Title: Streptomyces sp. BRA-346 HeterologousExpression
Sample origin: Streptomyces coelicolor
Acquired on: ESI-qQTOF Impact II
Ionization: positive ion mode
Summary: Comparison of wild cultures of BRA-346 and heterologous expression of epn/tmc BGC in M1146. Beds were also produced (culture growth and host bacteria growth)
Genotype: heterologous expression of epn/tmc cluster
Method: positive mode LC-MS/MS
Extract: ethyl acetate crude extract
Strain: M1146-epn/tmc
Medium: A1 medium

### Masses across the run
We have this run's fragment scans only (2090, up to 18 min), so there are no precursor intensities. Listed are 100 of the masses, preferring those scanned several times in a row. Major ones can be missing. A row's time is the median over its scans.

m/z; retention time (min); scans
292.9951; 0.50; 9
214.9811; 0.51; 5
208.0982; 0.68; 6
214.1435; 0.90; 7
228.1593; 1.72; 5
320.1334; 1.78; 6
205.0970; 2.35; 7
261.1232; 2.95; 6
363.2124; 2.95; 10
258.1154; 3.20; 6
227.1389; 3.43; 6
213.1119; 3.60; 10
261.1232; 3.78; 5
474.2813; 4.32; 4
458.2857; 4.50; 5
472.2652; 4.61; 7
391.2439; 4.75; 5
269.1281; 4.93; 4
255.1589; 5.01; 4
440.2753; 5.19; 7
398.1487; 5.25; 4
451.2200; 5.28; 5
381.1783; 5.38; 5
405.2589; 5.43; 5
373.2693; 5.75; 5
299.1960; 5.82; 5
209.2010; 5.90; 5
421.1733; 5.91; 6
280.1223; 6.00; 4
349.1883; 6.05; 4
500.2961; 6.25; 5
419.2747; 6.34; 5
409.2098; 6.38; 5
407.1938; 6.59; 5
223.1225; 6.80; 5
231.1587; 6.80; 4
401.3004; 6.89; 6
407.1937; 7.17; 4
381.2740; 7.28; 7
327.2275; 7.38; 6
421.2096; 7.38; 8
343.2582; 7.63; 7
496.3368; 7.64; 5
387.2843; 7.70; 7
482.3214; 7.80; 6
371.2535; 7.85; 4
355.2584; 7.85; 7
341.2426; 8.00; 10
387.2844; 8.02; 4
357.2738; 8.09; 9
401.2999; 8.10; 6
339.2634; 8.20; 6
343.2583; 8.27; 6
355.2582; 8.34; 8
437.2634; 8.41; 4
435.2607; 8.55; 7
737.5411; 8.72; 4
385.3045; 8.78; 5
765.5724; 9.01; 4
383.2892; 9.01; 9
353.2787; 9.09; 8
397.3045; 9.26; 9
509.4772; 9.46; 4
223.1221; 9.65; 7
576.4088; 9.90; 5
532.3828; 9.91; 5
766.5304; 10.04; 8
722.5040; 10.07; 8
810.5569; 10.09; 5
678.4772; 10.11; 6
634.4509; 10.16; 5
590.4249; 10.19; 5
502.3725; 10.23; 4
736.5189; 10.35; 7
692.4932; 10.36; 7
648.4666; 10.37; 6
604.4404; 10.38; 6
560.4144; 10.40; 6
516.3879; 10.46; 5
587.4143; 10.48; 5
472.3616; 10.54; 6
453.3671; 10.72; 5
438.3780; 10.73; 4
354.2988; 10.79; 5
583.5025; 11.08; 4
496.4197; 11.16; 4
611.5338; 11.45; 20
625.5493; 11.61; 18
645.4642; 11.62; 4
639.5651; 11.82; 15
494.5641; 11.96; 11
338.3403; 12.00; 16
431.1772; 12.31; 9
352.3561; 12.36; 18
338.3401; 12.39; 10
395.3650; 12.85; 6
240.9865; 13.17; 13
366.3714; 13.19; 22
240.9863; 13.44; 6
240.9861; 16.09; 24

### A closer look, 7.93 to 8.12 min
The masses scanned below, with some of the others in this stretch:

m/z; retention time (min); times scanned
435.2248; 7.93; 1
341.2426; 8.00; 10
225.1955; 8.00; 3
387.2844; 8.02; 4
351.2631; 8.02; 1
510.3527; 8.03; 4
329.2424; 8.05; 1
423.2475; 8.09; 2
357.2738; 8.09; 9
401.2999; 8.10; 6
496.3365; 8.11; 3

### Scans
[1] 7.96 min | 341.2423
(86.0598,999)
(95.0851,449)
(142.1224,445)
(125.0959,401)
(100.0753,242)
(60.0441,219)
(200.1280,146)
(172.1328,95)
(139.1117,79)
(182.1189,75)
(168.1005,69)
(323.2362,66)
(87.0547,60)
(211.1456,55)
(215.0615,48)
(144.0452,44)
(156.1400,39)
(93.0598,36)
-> C18H33N2O4+; most likely C18H32N2O4 as [M+H]+. No structure assigned.
Peak formulas, by exact mass: 60.0441 C2H6NO+; 86.0598 C4H8NO+; 87.0547 C3H7N2O+; 95.0851 C7H11+; 100.0753 C5H10NO+; 125.0959 C8H13O+; 139.1117 C9H15O+; 142.1224 C8H16NO+ loss of C10H17NO3; 144.0452 C9H6NO+; 168.1005 C9H14NO2+ loss of C9H19NO2; 172.1328 C9H18NO2+ loss of C9H15NO2; 182.1189 C10H16NO2+ loss of C8H17NO2; 200.1280 C10H18NO3+ loss of C8H15NO; 211.1456 C11H19N2O2+ loss of C7H14O2

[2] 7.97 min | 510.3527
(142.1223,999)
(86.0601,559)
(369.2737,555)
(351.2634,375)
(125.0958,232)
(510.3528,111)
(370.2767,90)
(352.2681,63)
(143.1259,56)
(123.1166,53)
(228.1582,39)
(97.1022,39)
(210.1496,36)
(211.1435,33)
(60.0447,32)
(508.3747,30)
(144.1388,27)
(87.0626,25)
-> Fragments with one fitting formula: 86.0601 C4H8NO+. Candidate ion formulas, none certain: C25H53NO7P+, score 0.25.

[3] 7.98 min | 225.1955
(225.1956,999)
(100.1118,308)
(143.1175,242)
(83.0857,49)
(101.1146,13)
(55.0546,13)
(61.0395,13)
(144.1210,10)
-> C13H24N2O, seen as [M+H]+; assigned to Dicyclohexylurea, O=C(NC1CCCCC1)NC1CCCCC1. Likely class: Organic carbonic acids and derivatives.
Chance of each structure for C13H24N2O [M+H]+: 0.97 Dicyclohexylurea, O=C(NC1CCCCC1)NC1CCCCC1; 0.03 none of these
Peak formulas, by exact mass: 55.0546 C4H7+ loss of C9H18N2O; 83.0857 C6H11+ loss of C7H14N2O; 100.1118 C6H14N+ loss of C7H11NO; 143.1175 C7H15N2O+ loss of C6H10; 225.1956 C13H25N2O+ (precursor)

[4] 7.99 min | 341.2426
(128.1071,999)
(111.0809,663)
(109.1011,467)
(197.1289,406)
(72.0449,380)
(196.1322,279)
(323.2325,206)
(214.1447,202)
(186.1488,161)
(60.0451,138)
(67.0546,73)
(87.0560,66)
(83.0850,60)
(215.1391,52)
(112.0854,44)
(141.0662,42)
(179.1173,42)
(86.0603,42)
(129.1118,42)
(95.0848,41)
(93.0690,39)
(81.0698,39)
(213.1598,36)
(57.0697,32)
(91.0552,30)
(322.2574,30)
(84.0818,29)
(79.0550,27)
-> C18H33N2O4+; most likely C18H32N2O4 as [M+H]+. No structure assigned.
Peak formulas, by exact mass: 60.0451 C2H6NO+; 67.0546 C5H7+; 72.0449 C3H6NO+; 83.0850 C6H11+; 86.0603 C4H8NO+; 87.0560 C3H7N2O+; 95.0848 C7H11+; 109.1011 C8H13+; 111.0809 C7H11O+; 128.1071 C7H14NO+; 141.0662 C6H9N2O2+; 179.1173 C10H15N2O+ loss of C8H18O3; 186.1488 C10H20NO2+ loss of C8H13NO2; 196.1322 C11H18NO2+ loss of C7H15NO2; 197.1289 C10H17N2O2+ loss of C8H16O2; 214.1447 C11H20NO3+ loss of C7H13NO; 215.1391 C10H19N2O3+ loss of C8H14O; 323.2325 C18H31N2O3+ loss of H2O

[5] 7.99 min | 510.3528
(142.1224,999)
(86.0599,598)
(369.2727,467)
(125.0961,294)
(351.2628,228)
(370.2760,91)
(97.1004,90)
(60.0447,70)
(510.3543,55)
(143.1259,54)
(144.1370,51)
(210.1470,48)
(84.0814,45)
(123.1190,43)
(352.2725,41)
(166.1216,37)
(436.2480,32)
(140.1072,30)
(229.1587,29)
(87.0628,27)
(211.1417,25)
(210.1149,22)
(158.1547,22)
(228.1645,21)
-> Fragments with one fitting formula: 97.1004 C7H13+, 86.0599 C4H8NO+, 60.0447 C2H6NO+. Candidate ion formulas, none certain: C27H48N3O6+, score 0.11.

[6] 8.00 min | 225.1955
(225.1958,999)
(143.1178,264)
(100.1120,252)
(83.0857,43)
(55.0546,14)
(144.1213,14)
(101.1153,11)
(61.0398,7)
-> C13H24N2O, seen as [M+H]+; assigned to Dicyclohexylurea, O=C(NC1CCCCC1)NC1CCCCC1. Likely class: Organic carbonic acids and derivatives.
Chance of each structure for C13H24N2O [M+H]+: 0.96 Dicyclohexylurea, O=C(NC1CCCCC1)NC1CCCCC1; 0.04 none of these
Peak formulas, by exact mass: 55.0546 C4H7+ loss of C9H18N2O; 83.0857 C6H11+ loss of C7H14N2O; 100.1120 C6H14N+ loss of C7H11NO; 143.1178 C7H15N2O+ loss of C6H10; 225.1958 C13H25N2O+ (precursor)

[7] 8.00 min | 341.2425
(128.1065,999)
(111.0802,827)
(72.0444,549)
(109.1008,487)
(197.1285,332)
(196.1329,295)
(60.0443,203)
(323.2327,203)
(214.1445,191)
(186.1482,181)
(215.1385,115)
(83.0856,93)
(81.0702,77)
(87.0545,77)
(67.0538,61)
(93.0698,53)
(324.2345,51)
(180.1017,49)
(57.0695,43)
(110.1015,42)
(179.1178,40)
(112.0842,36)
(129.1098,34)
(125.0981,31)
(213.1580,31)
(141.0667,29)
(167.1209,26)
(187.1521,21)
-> C18H33N2O4+; most likely C18H32N2O4 as [M+H]+. No structure assigned.
Peak formulas, by exact mass: 57.0695 C4H9+; 60.0443 C2H6NO+; 67.0538 C5H7+; 72.0444 C3H6NO+; 81.0702 C6H9+; 83.0856 C6H11+; 87.0545 C3H7N2O+; 93.0698 C7H9+; 109.1008 C8H13+; 111.0802 C7H11O+; 128.1065 C7H14NO+; 179.1178 C10H15N2O+ loss of C8H18O3; 180.1017 C10H14NO2+ loss of C8H19NO2; 186.1482 C10H20NO2+ loss of C8H13NO2; 196.1329 C11H18NO2+ loss of C7H15NO2; 197.1285 C10H17N2O2+ loss of C8H16O2; 214.1445 C11H20NO3+ loss of C7H13NO; 215.1385 C10H19N2O3+ loss of C8H14O; 323.2327 C18H31N2O3+ loss of H2O

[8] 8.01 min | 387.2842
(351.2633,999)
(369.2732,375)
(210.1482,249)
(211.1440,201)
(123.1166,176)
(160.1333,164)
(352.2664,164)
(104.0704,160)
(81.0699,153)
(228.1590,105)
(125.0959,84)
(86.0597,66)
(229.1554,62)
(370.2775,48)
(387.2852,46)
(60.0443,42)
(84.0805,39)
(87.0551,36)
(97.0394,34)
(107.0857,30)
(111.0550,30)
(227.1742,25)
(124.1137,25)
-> Composition C20H39N2O5+; not identified further. Another ion of the same compound would help confirm this.
Peak formulas, by exact mass: 60.0443 C2H6NO+; 81.0699 C6H9+; 86.0597 C4H8NO+; 104.0704 C4H10NO2+; 123.1166 C9H15+; 125.0959 C8H13O+; 160.1333 C8H18NO2+; 210.1482 C12H20NO2+ loss of C8H19NO3; 211.1440 C11H19N2O2+ loss of C9H20O3; 228.1590 C12H22NO3+ loss of C8H17NO2; 229.1554 C11H21N2O3+ loss of C9H18O2; 351.2633 C20H35N2O3+ loss of 2 H2O; 369.2732 C20H37N2O4+ loss of H2O; 387.2852 C20H39N2O5+ (precursor)

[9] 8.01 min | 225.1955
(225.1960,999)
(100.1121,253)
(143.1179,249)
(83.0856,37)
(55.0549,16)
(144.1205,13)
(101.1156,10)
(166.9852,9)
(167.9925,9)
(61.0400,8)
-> C13H24N2O, seen as [M+H]+; assigned to Dicyclohexylurea, O=C(NC1CCCCC1)NC1CCCCC1. Likely class: Organic carbonic acids and derivatives.
Chance of each structure for C13H24N2O [M+H]+: 0.96 Dicyclohexylurea, O=C(NC1CCCCC1)NC1CCCCC1; 0.04 none of these
Peak formulas, by exact mass: 55.0549 C4H7+ loss of C9H18N2O; 83.0856 C6H11+ loss of C7H14N2O; 100.1121 C6H14N+ loss of C7H11NO; 143.1179 C7H15N2O+ loss of C6H10; 225.1960 C13H25N2O+ (precursor)

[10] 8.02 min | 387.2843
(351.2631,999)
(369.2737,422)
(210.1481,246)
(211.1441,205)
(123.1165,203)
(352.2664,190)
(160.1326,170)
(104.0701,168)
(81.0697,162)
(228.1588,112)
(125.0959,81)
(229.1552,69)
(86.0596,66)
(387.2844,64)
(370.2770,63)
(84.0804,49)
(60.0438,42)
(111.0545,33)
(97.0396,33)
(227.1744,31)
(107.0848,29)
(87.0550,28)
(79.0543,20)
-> Composition C20H39N2O5+; not identified further. Another ion of the same compound would help confirm this.
Peak formulas, by exact mass: 60.0438 C2H6NO+; 81.0697 C6H9+; 84.0804 C5H10N+; 86.0596 C4H8NO+; 104.0701 C4H10NO2+; 123.1165 C9H15+; 125.0959 C8H13O+; 160.1326 C8H18NO2+; 210.1481 C12H20NO2+ loss of C8H19NO3; 211.1441 C11H19N2O2+ loss of C9H20O3; 228.1588 C12H22NO3+ loss of C8H17NO2; 229.1552 C11H21N2O3+ loss of C9H18O2; 351.2631 C20H35N2O3+ loss of 2 H2O; 369.2737 C20H37N2O4+ loss of H2O; 387.2844 C20H39N2O5+ (precursor)

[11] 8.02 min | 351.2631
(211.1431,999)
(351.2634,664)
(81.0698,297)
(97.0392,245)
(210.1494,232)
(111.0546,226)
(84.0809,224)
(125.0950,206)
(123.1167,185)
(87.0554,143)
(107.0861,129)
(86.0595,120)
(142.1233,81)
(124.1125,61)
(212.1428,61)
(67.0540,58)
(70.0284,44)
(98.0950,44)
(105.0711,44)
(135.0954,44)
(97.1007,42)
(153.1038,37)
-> Composition C20H35N2O3+; not identified further. Another ion of the same compound would help confirm this.
Peak formulas, by exact mass: 67.0540 C5H7+; 70.0284 C3H4NO+; 81.0698 C6H9+; 84.0809 C5H10N+; 86.0595 C4H8NO+; 87.0554 C3H7N2O+; 97.0392 C4H5N2O+; 97.1007 C7H13+; 98.0950 C6H12N+; 105.0711 C8H9+; 107.0861 C8H11+; 111.0546 C5H7N2O+; 123.1167 C9H15+; 124.1125 C8H14N+; 125.0950 C8H13O+; 142.1233 C8H16NO+; 210.1494 C12H20NO2+ loss of C8H15NO; 211.1431 C11H19N2O2+ loss of C9H16O; 351.2634 C20H35N2O3+ (precursor)

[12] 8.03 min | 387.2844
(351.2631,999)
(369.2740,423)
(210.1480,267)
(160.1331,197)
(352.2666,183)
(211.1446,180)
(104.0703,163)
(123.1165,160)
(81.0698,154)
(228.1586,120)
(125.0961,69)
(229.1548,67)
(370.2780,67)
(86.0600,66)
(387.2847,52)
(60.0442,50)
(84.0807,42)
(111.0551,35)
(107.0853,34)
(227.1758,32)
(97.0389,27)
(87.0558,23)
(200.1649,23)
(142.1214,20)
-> Composition C20H39N2O5+; not identified further. Another ion of the same compound would help confirm this.
Peak formulas, by exact mass: 60.0442 C2H6NO+; 81.0698 C6H9+; 84.0807 C5H10N+; 86.0600 C4H8NO+; 104.0703 C4H10NO2+; 123.1165 C9H15+; 125.0961 C8H13O+; 160.1331 C8H18NO2+; 210.1480 C12H20NO2+ loss of C8H19NO3; 211.1446 C11H19N2O2+ loss of C9H20O3; 228.1586 C12H22NO3+ loss of C8H17NO2; 229.1548 C11H21N2O3+ loss of C9H18O2; 351.2631 C20H35N2O3+ loss of 2 H2O; 369.2740 C20H37N2O4+ loss of H2O; 387.2847 C20H39N2O5+ (precursor)

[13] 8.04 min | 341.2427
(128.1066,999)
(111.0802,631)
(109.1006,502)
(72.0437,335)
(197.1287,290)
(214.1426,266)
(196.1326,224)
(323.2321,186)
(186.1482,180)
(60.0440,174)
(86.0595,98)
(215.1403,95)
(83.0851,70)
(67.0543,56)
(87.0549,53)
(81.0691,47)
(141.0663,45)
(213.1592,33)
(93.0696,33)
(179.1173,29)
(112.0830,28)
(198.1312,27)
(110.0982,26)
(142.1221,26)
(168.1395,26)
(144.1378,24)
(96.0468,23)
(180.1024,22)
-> C18H33N2O4+; most likely C18H32N2O4 as [M+H]+. No structure assigned.
Peak formulas, by exact mass: 60.0440 C2H6NO+; 67.0543 C5H7+; 72.0437 C3H6NO+; 81.0691 C6H9+; 83.0851 C6H11+; 86.0595 C4H8NO+; 87.0549 C3H7N2O+; 109.1006 C8H13+; 111.0802 C7H11O+; 128.1066 C7H14NO+; 141.0663 C6H9N2O2+; 186.1482 C10H20NO2+ loss of C8H13NO2; 196.1326 C11H18NO2+ loss of C7H15NO2; 197.1287 C10H17N2O2+ loss of C8H16O2; 214.1426 C11H20NO3+ loss of C7H13NO; 215.1403 C10H19N2O3+ loss of C8H14O; 323.2321 C18H31N2O3+ loss of H2O

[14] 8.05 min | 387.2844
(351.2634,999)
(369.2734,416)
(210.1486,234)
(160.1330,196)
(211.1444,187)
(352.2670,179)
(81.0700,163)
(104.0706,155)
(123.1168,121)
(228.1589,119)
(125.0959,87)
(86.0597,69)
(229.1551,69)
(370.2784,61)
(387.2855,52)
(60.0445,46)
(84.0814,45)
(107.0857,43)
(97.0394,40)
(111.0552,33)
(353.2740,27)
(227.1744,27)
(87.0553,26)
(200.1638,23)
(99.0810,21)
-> Composition C20H39N2O5+; not identified further. Another ion of the same compound would help confirm this.
Peak formulas, by exact mass: 60.0445 C2H6NO+; 81.0700 C6H9+; 84.0814 C5H10N+; 86.0597 C4H8NO+; 104.0706 C4H10NO2+; 107.0857 C8H11+; 123.1168 C9H15+; 125.0959 C8H13O+; 160.1330 C8H18NO2+; 210.1486 C12H20NO2+ loss of C8H19NO3; 211.1444 C11H19N2O2+ loss of C9H20O3; 228.1589 C12H22NO3+ loss of C8H17NO2; 229.1551 C11H21N2O3+ loss of C9H18O2; 351.2634 C20H35N2O3+ loss of 2 H2O; 369.2734 C20H37N2O4+ loss of H2O; 387.2855 C20H39N2O5+ (precursor)

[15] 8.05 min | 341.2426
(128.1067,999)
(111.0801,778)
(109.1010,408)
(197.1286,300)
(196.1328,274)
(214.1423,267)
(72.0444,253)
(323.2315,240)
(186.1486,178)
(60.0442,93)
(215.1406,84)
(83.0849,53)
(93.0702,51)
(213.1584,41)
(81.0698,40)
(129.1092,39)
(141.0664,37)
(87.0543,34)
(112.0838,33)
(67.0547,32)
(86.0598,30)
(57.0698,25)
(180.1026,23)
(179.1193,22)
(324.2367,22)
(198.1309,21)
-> C18H33N2O4+; most likely C18H32N2O4 as [M+H]+. No structure assigned.
Peak formulas, by exact mass: 60.0442 C2H6NO+; 72.0444 C3H6NO+; 81.0698 C6H9+; 83.0849 C6H11+; 93.0702 C7H9+; 109.1010 C8H13+; 111.0801 C7H11O+; 128.1067 C7H14NO+; 186.1486 C10H20NO2+ loss of C8H13NO2; 196.1328 C11H18NO2+ loss of C7H15NO2; 197.1286 C10H17N2O2+ loss of C8H16O2; 213.1584 C11H21N2O2+ loss of C7H12O2; 214.1423 C11H20NO3+ loss of C7H13NO; 323.2315 C18H31N2O3+ loss of H2O

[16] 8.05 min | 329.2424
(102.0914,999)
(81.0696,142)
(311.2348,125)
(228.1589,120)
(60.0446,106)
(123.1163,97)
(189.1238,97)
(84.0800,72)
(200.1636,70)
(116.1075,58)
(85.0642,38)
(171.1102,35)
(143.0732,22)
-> Level 4: C17H32N2O4 | [M+H]+.
Peak formulas, by exact mass: 60.0446 C2H6NO+; 81.0696 C6H9+; 84.0800 C5H10N+; 102.0914 C5H12NO+; 116.1075 C6H14NO+; 123.1163 C9H15+; 189.1238 C8H17N2O3+ loss of C9H16O; 200.1636 C11H22NO2+ loss of C6H11NO2; 228.1589 C12H22NO3+ loss of C5H11NO; 311.2348 C17H31N2O3+ loss of H2O

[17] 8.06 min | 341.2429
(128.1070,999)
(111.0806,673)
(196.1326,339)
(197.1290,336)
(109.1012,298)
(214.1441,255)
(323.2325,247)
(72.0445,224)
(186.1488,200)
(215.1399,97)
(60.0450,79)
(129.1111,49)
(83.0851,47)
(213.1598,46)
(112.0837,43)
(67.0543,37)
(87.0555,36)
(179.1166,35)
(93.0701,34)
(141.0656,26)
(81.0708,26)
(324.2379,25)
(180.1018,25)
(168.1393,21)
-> C18H33N2O4+; most likely C18H32N2O4 as [M+H]+. No structure assigned.
Peak formulas, by exact mass: 60.0450 C2H6NO+; 72.0445 C3H6NO+; 83.0851 C6H11+; 109.1012 C8H13+; 111.0806 C7H11O+; 128.1070 C7H14NO+; 186.1488 C10H20NO2+ loss of C8H13NO2; 196.1326 C11H18NO2+ loss of C7H15NO2; 197.1290 C10H17N2O2+ loss of C8H16O2; 213.1598 C11H21N2O2+ loss of C7H12O2; 214.1441 C11H20NO3+ loss of C7H13NO; 215.1399 C10H19N2O3+ loss of C8H14O; 323.2325 C18H31N2O3+ loss of H2O

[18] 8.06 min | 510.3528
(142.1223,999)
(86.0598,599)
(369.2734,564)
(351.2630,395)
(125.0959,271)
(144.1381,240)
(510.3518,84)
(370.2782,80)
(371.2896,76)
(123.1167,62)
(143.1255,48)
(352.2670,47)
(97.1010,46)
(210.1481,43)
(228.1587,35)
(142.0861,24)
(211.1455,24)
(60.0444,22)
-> Fragments with one fitting formula: 123.1167 C9H15+, 86.0598 C4H8NO+. Candidate ion formulas, none certain: C27H48N3O6+, score 0.12.

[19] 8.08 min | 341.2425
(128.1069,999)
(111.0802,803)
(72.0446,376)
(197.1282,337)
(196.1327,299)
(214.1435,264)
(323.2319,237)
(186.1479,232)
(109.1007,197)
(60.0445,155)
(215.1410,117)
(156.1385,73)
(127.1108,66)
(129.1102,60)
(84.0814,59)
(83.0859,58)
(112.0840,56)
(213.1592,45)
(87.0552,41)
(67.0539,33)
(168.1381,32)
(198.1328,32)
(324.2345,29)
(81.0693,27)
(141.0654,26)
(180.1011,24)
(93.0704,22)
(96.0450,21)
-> C18H33N2O4+; most likely C18H32N2O4 as [M+H]+. No structure assigned.
Peak formulas, by exact mass: 60.0445 C2H6NO+; 72.0446 C3H6NO+; 83.0859 C6H11+; 84.0814 C5H10N+; 87.0552 C3H7N2O+; 109.1007 C8H13+; 111.0802 C7H11O+; 127.1108 C8H15O+; 128.1069 C7H14NO+; 156.1385 C9H18NO+ loss of C9H15NO3; 186.1479 C10H20NO2+ loss of C8H13NO2; 196.1327 C11H18NO2+ loss of C7H15NO2; 197.1282 C10H17N2O2+ loss of C8H16O2; 213.1592 C11H21N2O2+ loss of C7H12O2; 214.1435 C11H20NO3+ loss of C7H13NO; 215.1410 C15H19O+; 323.2319 C18H31N2O3+ loss of H2O

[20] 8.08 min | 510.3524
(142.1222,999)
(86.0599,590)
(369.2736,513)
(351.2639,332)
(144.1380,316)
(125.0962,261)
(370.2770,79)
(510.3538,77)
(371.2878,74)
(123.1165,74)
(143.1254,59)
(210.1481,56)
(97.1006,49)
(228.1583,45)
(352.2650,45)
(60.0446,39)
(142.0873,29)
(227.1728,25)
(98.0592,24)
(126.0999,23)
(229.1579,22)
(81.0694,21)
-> Fragments with one fitting formula: 86.0599 C4H8NO+. Candidate ion formulas, none certain: C27H48N3O6+, score 0.15.

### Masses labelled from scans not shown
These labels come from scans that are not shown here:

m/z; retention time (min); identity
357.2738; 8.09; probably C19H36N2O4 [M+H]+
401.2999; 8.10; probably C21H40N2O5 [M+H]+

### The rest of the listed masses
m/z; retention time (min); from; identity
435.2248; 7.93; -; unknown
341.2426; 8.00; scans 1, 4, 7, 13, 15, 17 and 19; probably C18H32N2O4 [M+H]+
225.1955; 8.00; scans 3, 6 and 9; Dicyclohexylurea, C13H24N2O [M+H]+, usually a lab contaminant
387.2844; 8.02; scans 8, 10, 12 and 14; probably C20H39N2O5+
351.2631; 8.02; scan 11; probably C20H35N2O3+
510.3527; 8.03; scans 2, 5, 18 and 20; unknown
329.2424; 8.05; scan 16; probably C17H32N2O4 [M+H]+
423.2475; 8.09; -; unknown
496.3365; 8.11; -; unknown